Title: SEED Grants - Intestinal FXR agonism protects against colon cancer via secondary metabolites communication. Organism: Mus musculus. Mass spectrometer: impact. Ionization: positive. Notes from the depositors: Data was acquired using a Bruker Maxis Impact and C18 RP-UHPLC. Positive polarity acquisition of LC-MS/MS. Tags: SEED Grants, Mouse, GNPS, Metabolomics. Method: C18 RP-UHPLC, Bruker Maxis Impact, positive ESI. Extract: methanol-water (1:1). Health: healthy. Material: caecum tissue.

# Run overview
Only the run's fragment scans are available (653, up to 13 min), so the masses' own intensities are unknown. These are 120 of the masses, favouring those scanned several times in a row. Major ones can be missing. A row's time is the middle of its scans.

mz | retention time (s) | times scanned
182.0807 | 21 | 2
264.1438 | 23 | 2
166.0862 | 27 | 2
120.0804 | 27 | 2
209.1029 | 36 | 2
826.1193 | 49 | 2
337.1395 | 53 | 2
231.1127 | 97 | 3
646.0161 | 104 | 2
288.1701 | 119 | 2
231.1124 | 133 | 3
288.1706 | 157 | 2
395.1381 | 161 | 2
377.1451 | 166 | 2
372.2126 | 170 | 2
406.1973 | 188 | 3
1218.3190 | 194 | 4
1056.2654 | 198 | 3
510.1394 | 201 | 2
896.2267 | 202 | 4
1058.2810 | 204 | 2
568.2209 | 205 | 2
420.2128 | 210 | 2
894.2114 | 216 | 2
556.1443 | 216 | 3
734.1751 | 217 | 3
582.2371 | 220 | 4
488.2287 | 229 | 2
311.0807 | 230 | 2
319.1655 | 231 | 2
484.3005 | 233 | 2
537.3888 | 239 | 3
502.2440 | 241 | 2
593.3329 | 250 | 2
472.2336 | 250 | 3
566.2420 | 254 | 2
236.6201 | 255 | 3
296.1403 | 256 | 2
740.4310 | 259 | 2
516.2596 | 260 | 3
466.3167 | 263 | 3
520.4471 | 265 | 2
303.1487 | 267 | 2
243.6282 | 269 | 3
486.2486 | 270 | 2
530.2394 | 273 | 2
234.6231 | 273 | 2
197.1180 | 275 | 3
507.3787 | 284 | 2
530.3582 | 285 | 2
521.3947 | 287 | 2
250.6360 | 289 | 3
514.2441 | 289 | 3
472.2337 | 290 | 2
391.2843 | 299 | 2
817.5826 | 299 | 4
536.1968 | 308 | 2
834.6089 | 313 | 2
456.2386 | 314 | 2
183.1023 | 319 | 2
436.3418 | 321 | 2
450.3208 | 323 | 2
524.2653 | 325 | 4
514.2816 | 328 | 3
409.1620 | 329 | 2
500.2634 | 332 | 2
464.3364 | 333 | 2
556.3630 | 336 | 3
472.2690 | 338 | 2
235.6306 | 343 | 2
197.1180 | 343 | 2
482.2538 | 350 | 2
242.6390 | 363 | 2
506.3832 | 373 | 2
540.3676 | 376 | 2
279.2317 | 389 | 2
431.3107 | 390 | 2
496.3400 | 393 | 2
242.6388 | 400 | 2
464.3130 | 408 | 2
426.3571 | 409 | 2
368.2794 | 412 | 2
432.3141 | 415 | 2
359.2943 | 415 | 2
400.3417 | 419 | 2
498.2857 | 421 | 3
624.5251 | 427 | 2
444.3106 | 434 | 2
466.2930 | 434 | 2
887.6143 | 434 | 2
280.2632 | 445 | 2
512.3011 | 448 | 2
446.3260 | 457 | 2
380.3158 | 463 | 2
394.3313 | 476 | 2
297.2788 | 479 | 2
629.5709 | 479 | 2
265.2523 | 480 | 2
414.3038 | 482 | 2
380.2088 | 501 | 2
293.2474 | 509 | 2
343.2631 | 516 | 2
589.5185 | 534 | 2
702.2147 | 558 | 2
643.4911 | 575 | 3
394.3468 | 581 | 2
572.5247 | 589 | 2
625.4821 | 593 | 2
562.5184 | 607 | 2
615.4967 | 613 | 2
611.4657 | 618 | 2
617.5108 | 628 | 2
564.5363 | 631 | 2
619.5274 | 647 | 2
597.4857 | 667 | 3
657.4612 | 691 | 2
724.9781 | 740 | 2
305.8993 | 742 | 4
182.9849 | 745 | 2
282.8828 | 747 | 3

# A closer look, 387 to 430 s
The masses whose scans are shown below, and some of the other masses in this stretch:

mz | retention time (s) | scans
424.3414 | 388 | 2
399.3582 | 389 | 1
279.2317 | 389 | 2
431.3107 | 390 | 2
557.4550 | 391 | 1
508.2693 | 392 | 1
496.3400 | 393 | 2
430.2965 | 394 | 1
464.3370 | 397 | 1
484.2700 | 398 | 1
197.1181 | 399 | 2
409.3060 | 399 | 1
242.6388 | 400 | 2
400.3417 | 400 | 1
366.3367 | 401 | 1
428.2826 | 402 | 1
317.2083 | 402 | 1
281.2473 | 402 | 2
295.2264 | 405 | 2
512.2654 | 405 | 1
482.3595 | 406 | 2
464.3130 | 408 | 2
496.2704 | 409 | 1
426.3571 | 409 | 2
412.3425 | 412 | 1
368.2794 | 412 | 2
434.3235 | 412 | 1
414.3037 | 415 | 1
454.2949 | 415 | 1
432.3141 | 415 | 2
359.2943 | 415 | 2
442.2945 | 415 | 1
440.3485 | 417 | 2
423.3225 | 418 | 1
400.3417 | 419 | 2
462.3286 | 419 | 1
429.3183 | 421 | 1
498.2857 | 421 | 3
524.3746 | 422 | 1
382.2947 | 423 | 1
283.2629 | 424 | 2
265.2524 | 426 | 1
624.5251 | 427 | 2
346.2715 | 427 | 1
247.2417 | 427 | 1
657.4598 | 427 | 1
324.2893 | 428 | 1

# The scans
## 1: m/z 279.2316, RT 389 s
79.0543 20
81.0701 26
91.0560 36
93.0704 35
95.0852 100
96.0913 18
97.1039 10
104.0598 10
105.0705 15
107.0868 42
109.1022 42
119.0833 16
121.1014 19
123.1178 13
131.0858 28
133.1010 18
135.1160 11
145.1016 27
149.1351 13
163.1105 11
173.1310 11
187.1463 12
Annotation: The ion is C18H31O2+. A better scan would help confirm this. Estimated probability 0.98.
Fragment ions:
  163.1105 C11H15O+ loss of C7H16O
  145.1016 C11H13+
  135.1160 C10H15+ loss of C8H16O2
  133.1010 C10H13+ loss of C8H18O2
  131.0858 C10H11+
  121.1014 C9H13+ loss of C9H18O2
  105.0705 C8H9+ loss of C10H22O2
  95.0852 C7H11+ loss of C11H20O2
  93.0704 C7H9+ loss of C11H22O2
  81.0701 C6H9+ loss of C12H22O2
  79.0543 C6H7+

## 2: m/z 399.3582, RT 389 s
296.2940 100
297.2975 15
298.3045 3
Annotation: Likely pendecamaine, CCCCCCCCCCCCCCCC(=O)NCCC[N+](C)(C)CC(=O)[O-] or a close isomer (C23H46N2O3, [M+H]+). Estimated probability 0.80.
Fragment ions:
  296.2940 C19H38NO+ loss of C4H9NO2

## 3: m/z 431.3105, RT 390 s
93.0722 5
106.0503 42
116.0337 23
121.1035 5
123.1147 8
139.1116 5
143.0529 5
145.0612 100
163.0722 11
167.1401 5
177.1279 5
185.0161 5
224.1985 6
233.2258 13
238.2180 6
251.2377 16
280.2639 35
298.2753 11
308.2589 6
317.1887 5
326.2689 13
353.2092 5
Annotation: Ion formula probably C22H43N2O6+. A better scan would help confirm this. Estimated probability 0.76.
Fragment ions:
  326.2689 C19H36NO3+ loss of C3H7NO3
  233.2258 C17H29+ loss of C5H14N2O6
  145.0612 C5H9N2O3+
  139.1116 C9H15O+
  116.0337 C4H6NO3+
  106.0503 C3H8NO3+

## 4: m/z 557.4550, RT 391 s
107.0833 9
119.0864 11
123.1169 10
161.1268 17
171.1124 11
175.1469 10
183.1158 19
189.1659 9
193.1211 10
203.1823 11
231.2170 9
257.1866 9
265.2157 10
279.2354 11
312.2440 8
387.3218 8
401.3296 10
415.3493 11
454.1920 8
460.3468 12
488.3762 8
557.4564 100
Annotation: Ion formula probably C36H61O4+. A better scan would help confirm this.

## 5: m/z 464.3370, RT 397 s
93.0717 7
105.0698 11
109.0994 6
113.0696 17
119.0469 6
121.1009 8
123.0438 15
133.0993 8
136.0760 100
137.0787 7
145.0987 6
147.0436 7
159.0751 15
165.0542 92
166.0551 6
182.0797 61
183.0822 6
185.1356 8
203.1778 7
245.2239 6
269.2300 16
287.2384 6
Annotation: Likely formula C27H45NO5 ([M+H]+, ion C27H46NO5+). A better scan would help confirm this. Estimated probability 0.71.
Fragment ions:
  165.0542 C9H9O3+
  147.0436 C9H7O2+
  136.0760 C8H10NO+
  123.0438 C7H7O2+
  121.1009 C9H13+
  105.0698 C8H9+

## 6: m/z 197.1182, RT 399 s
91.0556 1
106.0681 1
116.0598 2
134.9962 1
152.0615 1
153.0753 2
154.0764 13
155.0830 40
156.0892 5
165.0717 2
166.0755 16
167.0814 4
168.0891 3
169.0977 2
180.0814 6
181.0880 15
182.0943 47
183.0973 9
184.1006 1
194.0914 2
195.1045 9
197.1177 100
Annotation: Neutral losses: CH5N to 166.0755.

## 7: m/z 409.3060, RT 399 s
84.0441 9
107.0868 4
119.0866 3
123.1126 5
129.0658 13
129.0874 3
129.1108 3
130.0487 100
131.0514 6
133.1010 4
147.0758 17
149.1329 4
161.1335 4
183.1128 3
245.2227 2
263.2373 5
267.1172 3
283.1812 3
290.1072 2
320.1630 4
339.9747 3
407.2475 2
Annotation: Likely formula C23H40N2O4 ([M+H]+, ion C23H41N2O4+). Estimated probability 0.83. Likely class: Carboxylic acids and derivatives. A better scan would help confirm this.
Fragment ions:
  263.2373 C18H31O+ loss of C5H10N2O3
  147.0758 C5H11N2O3+
  130.0487 C5H8NO3+
  129.0658 C5H9N2O2+
  84.0441 C4H6NO+

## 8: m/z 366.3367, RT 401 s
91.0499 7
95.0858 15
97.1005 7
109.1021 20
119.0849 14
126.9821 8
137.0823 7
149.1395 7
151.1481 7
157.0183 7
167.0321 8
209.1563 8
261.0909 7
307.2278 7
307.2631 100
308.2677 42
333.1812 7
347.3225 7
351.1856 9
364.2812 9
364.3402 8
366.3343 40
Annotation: Ion formula probably C23H44NO2+. Estimated probability 0.84.
Fragment ions:
  366.3343 C23H44NO2+ precursor
  307.2631 C20H35O2+ loss of C3H9N
  151.1481 C11H19+
  119.0849 C9H11+
  97.1005 C7H13+
  95.0858 C7H11+

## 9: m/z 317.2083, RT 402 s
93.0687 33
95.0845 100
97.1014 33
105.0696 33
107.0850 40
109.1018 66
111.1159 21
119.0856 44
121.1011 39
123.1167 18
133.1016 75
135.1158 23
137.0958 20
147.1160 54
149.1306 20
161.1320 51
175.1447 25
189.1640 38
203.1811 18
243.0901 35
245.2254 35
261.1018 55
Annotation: A weak lead: FA 18:3;O, C18H30O3, [M+Na]+. This ion alone may not settle the call. Estimated probability 0.52.
Fragment ions:
  189.1640 C14H21+ loss of C4H9NaO3
  161.1320 C12H17+ loss of C6H13NaO3
  147.1160 C11H15+ loss of C7H15NaO3
  137.0958 C9H13O+ loss of C9H17NaO2
  135.1158 C10H15+ loss of C8H15NaO3
  133.1016 C10H13+ loss of C8H17NaO3
  123.1167 C9H15+ loss of C9H15NaO3
  121.1011 C9H13+ loss of C9H17NaO3
  119.0856 C9H11+ loss of C9H19NaO3
  111.1159 C8H15+
  109.1018 C8H13+
  107.0850 C8H11+
  105.0696 C8H9+
  97.1014 C7H13+
  95.0845 C7H11+
  93.0687 C7H9+

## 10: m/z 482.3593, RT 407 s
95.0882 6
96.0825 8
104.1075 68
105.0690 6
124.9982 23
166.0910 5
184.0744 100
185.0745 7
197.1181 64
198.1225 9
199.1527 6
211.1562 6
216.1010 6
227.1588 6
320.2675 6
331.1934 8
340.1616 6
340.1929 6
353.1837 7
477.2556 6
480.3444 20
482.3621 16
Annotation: The ion is C24H53NO6P+. A better scan would help confirm this.

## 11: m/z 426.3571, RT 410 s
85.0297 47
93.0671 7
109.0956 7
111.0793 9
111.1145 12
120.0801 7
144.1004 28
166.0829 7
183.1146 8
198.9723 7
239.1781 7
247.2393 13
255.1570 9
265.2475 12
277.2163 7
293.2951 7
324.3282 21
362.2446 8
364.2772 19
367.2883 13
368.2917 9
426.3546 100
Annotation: The ion is C25H48NO4+. A better scan would help confirm this.

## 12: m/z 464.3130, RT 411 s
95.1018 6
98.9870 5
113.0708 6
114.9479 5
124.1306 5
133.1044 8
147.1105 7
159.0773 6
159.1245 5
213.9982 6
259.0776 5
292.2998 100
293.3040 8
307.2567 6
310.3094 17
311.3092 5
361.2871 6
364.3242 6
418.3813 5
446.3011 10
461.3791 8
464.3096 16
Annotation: A weak lead: LPE O-18:2, C23H46NO6P, [M+H]+. Estimated probability 0.61.
Fragment ions:
  464.3096 C23H47NO6P+ precursor
  446.3011 C23H45NO5P+ loss of H2O
  310.3094 C20H40NO+ loss of C3H7O5P
  292.2998 C20H38N+ loss of C3H9O6P

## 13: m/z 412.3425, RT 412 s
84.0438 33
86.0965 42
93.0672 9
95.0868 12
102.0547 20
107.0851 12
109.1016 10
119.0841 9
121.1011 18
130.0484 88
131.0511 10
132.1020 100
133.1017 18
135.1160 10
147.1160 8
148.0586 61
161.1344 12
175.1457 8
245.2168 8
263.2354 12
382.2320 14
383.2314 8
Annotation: The ion is C24H46NO4+. Estimated probability 0.91. Likely class: Carboxylic acids and derivatives. A better scan would help confirm this.
Fragment ions:
  263.2354 C18H31O+ loss of C6H15NO3
  147.1160 C11H15+
  135.1160 C10H15+
  133.1017 C10H13+
  132.1020 C6H14NO2+
  121.1011 C9H13+
  109.1016 C8H13+
  107.0851 C8H11+
  102.0547 C4H8NO2+
  86.0965 C5H12N+
  84.0438 C4H6NO+

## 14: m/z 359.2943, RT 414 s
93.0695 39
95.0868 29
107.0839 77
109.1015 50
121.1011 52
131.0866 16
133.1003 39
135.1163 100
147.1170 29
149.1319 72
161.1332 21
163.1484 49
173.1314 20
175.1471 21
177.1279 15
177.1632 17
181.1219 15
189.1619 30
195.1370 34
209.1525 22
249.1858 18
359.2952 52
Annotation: Tentatively Lithocholic acid, CC(CCC(=O)O)C1CCC2C3CCC4CC(O)CCC4(C)C3CCC12C (C24H40O3, [M+H-H2O]+). Estimated probability 0.59.
Fragment ions:
  359.2952 C24H39O2+ precursor
  209.1525 C13H21O2+ loss of C11H18
  195.1370 C12H19O2+ loss of C12H20
  181.1219 C11H17O2+ loss of C13H22
  177.1632 C13H21+ loss of C11H18O2
  175.1471 C13H19+ loss of C11H20O2
  173.1314 C13H17+ loss of C11H22O2
  163.1484 C12H19+ loss of C12H20O2
  149.1319 C11H17+
  147.1170 C11H15+
  135.1163 C10H15+
  133.1003 C10H13+
  121.1011 C9H13+
  109.1015 C8H13+
  93.0695 C7H9+
Structure candidates for C24H40O3 [M+H-H2O]+, most likely first:
  Lithocholic acid, CC(CCC(=O)O)C1CCC2C3CCC4CC(O)CCC4(C)C3CCC12C: 59%
  CC(CCC(=O)O)C1CCC2C3CCC4CCCC(O)C4(C)C3CCC12C: 4%
  7alpha-Hydroxy-5beta-cholan-24-oic Acid, CC(CCC(=O)O)C1CCC2C3C(O)CC4CCCCC4(C)C3CCC12C: 3%
  none of these: 34%

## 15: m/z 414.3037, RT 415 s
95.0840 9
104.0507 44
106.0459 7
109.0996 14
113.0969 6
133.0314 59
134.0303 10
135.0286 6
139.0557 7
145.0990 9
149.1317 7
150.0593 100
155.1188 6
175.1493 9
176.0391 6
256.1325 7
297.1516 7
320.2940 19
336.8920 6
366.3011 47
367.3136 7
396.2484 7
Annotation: The ion is C23H44NO3S+. This ion alone may not settle the call.

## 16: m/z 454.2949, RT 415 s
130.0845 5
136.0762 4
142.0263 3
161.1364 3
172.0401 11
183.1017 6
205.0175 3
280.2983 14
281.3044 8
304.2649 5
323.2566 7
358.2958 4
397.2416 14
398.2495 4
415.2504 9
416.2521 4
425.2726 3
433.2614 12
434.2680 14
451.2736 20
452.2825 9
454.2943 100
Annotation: The ion is C23H45NNaO4S+. This ion alone may not settle the call.

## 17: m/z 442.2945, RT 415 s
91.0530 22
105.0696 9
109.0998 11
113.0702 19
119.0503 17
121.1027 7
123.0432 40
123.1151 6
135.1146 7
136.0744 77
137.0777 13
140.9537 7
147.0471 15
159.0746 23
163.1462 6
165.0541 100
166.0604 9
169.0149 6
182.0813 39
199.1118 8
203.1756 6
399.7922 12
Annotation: Probably FA 18:3 amide of tyrosine, C27H39NO4, as [M+H]+. A better scan would help confirm this. Estimated probability 0.71.
Fragment ions:
  199.1118 C14H15O+
  182.0813 C9H12NO3+
  165.0541 C9H9O3+
  136.0744 C8H10NO+
  123.0432 C7H7O2+
  105.0696 C8H9+
  91.0530 C7H7+

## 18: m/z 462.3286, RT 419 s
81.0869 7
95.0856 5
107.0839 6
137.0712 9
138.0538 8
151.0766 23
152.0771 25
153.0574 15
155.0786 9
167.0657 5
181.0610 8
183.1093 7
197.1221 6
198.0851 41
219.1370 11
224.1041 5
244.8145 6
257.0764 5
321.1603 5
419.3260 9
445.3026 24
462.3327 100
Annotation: By mass alone: 95.0856 C7H11+.

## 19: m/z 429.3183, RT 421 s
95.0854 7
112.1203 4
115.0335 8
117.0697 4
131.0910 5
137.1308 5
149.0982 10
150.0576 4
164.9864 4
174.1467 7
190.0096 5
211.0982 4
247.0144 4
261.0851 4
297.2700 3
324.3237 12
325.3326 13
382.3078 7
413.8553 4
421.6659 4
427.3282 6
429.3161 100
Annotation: By mass alone: 117.0697 C9H9+, 95.0854 C7H11+.

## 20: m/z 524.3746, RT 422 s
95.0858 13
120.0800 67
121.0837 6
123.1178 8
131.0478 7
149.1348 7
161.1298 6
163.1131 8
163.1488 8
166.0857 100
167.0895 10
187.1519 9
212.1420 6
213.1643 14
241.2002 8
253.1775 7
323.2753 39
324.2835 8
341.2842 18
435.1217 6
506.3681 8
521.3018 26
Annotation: Tentatively phenylalaninolithocholic acid, CC(CCC(=O)NC(Cc1ccccc1)C(=O)O)C1CCC2C3CCC4CC(O)CCC4(C)C3CCC12C or a related isomer (C33H49NO4, [M+H]+). A better scan would help confirm this. Estimated probability 0.53.
Fragment ions:
  341.2842 C24H37O+ loss of C9H13NO3
  212.1420 C15H18N+
  166.0857 C9H12NO2+
  131.0478 C9H7O+
  120.0800 C8H10N+
  95.0858 C7H11+
Structure candidates for C33H49NO4 [M+H]+, most likely first:
  phenylalaninolithocholic acid, CC(CCC(=O)NC(Cc1ccccc1)C(=O)O)C1CCC2C3CCC4CC(O)CCC4(C)C3CCC12C: 26%
  COC(=O)C(NC(=O)CCC(C)C1CCC2C3CCC4CC(O)CCC4(C)C3CCC12C)c1ccccc1: 3%
  none of these: 71%

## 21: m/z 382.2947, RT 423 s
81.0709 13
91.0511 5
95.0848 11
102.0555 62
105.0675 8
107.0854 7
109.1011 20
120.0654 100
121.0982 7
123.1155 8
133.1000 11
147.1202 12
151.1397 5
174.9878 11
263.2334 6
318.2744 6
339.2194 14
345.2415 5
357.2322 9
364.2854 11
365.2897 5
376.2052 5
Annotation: The ion is C22H40NO4+. A better scan would help confirm this. Estimated probability 0.98.
Fragment ions:
  133.1000 C10H13+
  120.0654 C4H10NO3+
  109.1011 C8H13+
  107.0854 C8H11+
  102.0555 C4H8NO2+
  95.0848 C7H11+

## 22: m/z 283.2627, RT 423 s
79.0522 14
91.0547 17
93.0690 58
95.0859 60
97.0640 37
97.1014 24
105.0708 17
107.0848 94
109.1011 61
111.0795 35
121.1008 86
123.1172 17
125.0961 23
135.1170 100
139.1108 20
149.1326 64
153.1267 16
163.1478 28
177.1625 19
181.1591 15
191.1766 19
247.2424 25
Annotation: Likely formula C18H34O2 ([M+H]+, ion C18H35O2+). Estimated probability 0.87. Likely class: Fatty Acyls.
Fragment ions:
  247.2424 C18H31+ loss of 2 H2O
  181.1591 C12H21O+ loss of C6H14O
  153.1267 C10H17O+ loss of C8H18O
  149.1326 C11H17+
  139.1108 C9H15O+ loss of C9H20O
  135.1170 C10H15+
  125.0961 C8H13O+ loss of C10H22O
  123.1172 C9H15+ loss of C9H20O2
  121.1008 C9H13+
  111.0795 C7H11O+ loss of C11H24O
  109.1011 C8H13+ loss of C10H22O2
  107.0848 C8H11+
  97.1014 C7H13+ loss of C11H22O2
  97.0640 C6H9O+ loss of C12H26O
  95.0859 C7H11+ loss of C11H24O2
  93.0690 C7H9+
  91.0547 C7H7+

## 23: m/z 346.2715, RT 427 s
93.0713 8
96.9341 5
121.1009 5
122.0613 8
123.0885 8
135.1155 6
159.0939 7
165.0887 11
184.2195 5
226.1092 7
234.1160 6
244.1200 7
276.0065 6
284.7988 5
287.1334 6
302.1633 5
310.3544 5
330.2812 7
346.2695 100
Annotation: Ion formula probably C20H37NNaO2+. A better scan would help confirm this.

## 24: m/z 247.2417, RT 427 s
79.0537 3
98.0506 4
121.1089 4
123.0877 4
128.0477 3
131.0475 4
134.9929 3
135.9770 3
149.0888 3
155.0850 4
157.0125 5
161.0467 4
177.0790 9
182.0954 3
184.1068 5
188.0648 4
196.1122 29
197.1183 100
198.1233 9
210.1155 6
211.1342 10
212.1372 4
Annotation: The ion is C18H31+. This ion alone may not settle the call. Some main peaks are unassigned, so the spectrum may be mixed.

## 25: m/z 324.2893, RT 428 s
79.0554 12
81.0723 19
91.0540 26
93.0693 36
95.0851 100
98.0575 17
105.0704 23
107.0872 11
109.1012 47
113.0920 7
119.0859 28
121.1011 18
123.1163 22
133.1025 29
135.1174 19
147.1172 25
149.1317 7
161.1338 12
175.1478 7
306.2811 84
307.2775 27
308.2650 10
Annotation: The ion is C20H38NO2+. A better scan would help confirm this. Estimated probability 0.97.
Fragment ions:
  175.1478 C13H19+
  149.1317 C11H17+ loss of C9H21NO2
  147.1172 C11H15+
  135.1174 C10H15+ loss of C10H23NO2
  123.1163 C9H15+
  121.1011 C9H13+
  119.0859 C9H11+
  109.1012 C8H13+
  105.0704 C8H9+
  95.0851 C7H11+
  93.0693 C7H9+
  91.0540 C7H7+

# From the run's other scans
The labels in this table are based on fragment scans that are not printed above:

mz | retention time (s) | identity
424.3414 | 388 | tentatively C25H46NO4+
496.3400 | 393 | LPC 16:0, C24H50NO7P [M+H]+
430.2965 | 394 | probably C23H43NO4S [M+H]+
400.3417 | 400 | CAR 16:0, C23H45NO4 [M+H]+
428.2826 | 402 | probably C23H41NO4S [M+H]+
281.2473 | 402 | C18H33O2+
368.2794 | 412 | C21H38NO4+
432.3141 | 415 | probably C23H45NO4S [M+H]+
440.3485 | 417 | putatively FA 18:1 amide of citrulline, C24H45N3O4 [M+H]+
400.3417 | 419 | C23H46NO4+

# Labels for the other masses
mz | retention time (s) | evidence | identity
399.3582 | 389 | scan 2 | likely pendecamaine or an isomer, C23H46N2O3 [M+H]+, usually a lab contaminant
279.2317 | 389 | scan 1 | probably C18H31O2+
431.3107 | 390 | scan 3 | tentatively C22H43N2O6+
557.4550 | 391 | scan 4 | tentatively C36H61O4+
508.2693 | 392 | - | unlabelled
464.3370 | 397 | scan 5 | probably C27H45NO5 [M+H]+
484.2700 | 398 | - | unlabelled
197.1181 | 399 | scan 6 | unlabelled
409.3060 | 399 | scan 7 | probably C23H40N2O4 [M+H]+
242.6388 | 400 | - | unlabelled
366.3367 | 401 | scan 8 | tentatively C23H44NO2+
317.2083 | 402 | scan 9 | tentatively FA 18:3;O, C18H30O3 [M+Na]+
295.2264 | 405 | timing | probably [M+H]+ of the molecule that gives 317.2083 (tentatively FA 18:3;O)
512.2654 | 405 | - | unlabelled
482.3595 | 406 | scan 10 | probably C24H53NO6P+
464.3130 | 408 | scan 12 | tentatively LPE O-18:2, C23H46NO6P [M+H]+
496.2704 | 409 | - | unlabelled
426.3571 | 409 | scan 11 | probably C25H48NO4+
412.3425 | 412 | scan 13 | probably C24H46NO4+
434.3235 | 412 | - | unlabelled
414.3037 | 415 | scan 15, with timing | probably [M+H-H2O]+ of the molecule that gives 432.3141 (C23H45NO4S)
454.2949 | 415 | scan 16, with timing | probably [M+Na]+ of the molecule that gives 432.3141 (C23H45NO4S)
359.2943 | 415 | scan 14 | tentatively Lithocholic acid, C24H40O3 [M+H-H2O]+
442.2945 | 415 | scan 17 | likely FA 18:3 amide of tyrosine, C27H39NO4 [M+H]+
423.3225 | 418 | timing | probably [M+H-NH3]+ of the molecule that gives 440.3485 (putatively FA 18:1 amide of citrulline)
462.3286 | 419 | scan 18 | unlabelled
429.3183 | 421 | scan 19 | unlabelled
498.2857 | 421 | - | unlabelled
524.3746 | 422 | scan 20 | tentatively phenylalaninolithocholic acid or an isomer, C33H49NO4 [M+H]+
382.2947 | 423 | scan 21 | probably C22H40NO4+
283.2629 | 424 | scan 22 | probably C18H34O2 [M+H]+
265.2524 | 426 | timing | probably [M+H-H2O]+ of the molecule that gives 283.2629 (C18H34O2)
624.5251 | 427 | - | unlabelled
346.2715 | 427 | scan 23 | tentatively C20H37NNaO2+
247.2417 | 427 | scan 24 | probably C18H31+ (the spectrum may be mixed)
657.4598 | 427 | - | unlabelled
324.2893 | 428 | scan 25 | probably C20H38NO2+

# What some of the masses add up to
- At 402 s, 2 masses probably come from one molecule, tentatively FA 18:3;O (C18H30O3): 317.2083 [M+Na]+ and 295.2264 [M+H]+.
- At 415 s, 3 masses probably come from one molecule, C23H45NO4S: 432.3141 [M+H]+, 454.2949 [M+Na]+ and 414.3037 [M+H-H2O]+.
- At 417 s, 2 masses probably come from one molecule, putatively FA 18:1 amide of citrulline (C24H45N3O4): 440.3485 [M+H]+ and 423.3225 [M+H-NH3]+.
- At 424 s, 2 masses probably come from one molecule, C18H34O2: 283.2629 [M+H]+ and 265.2524 [M+H-H2O]+.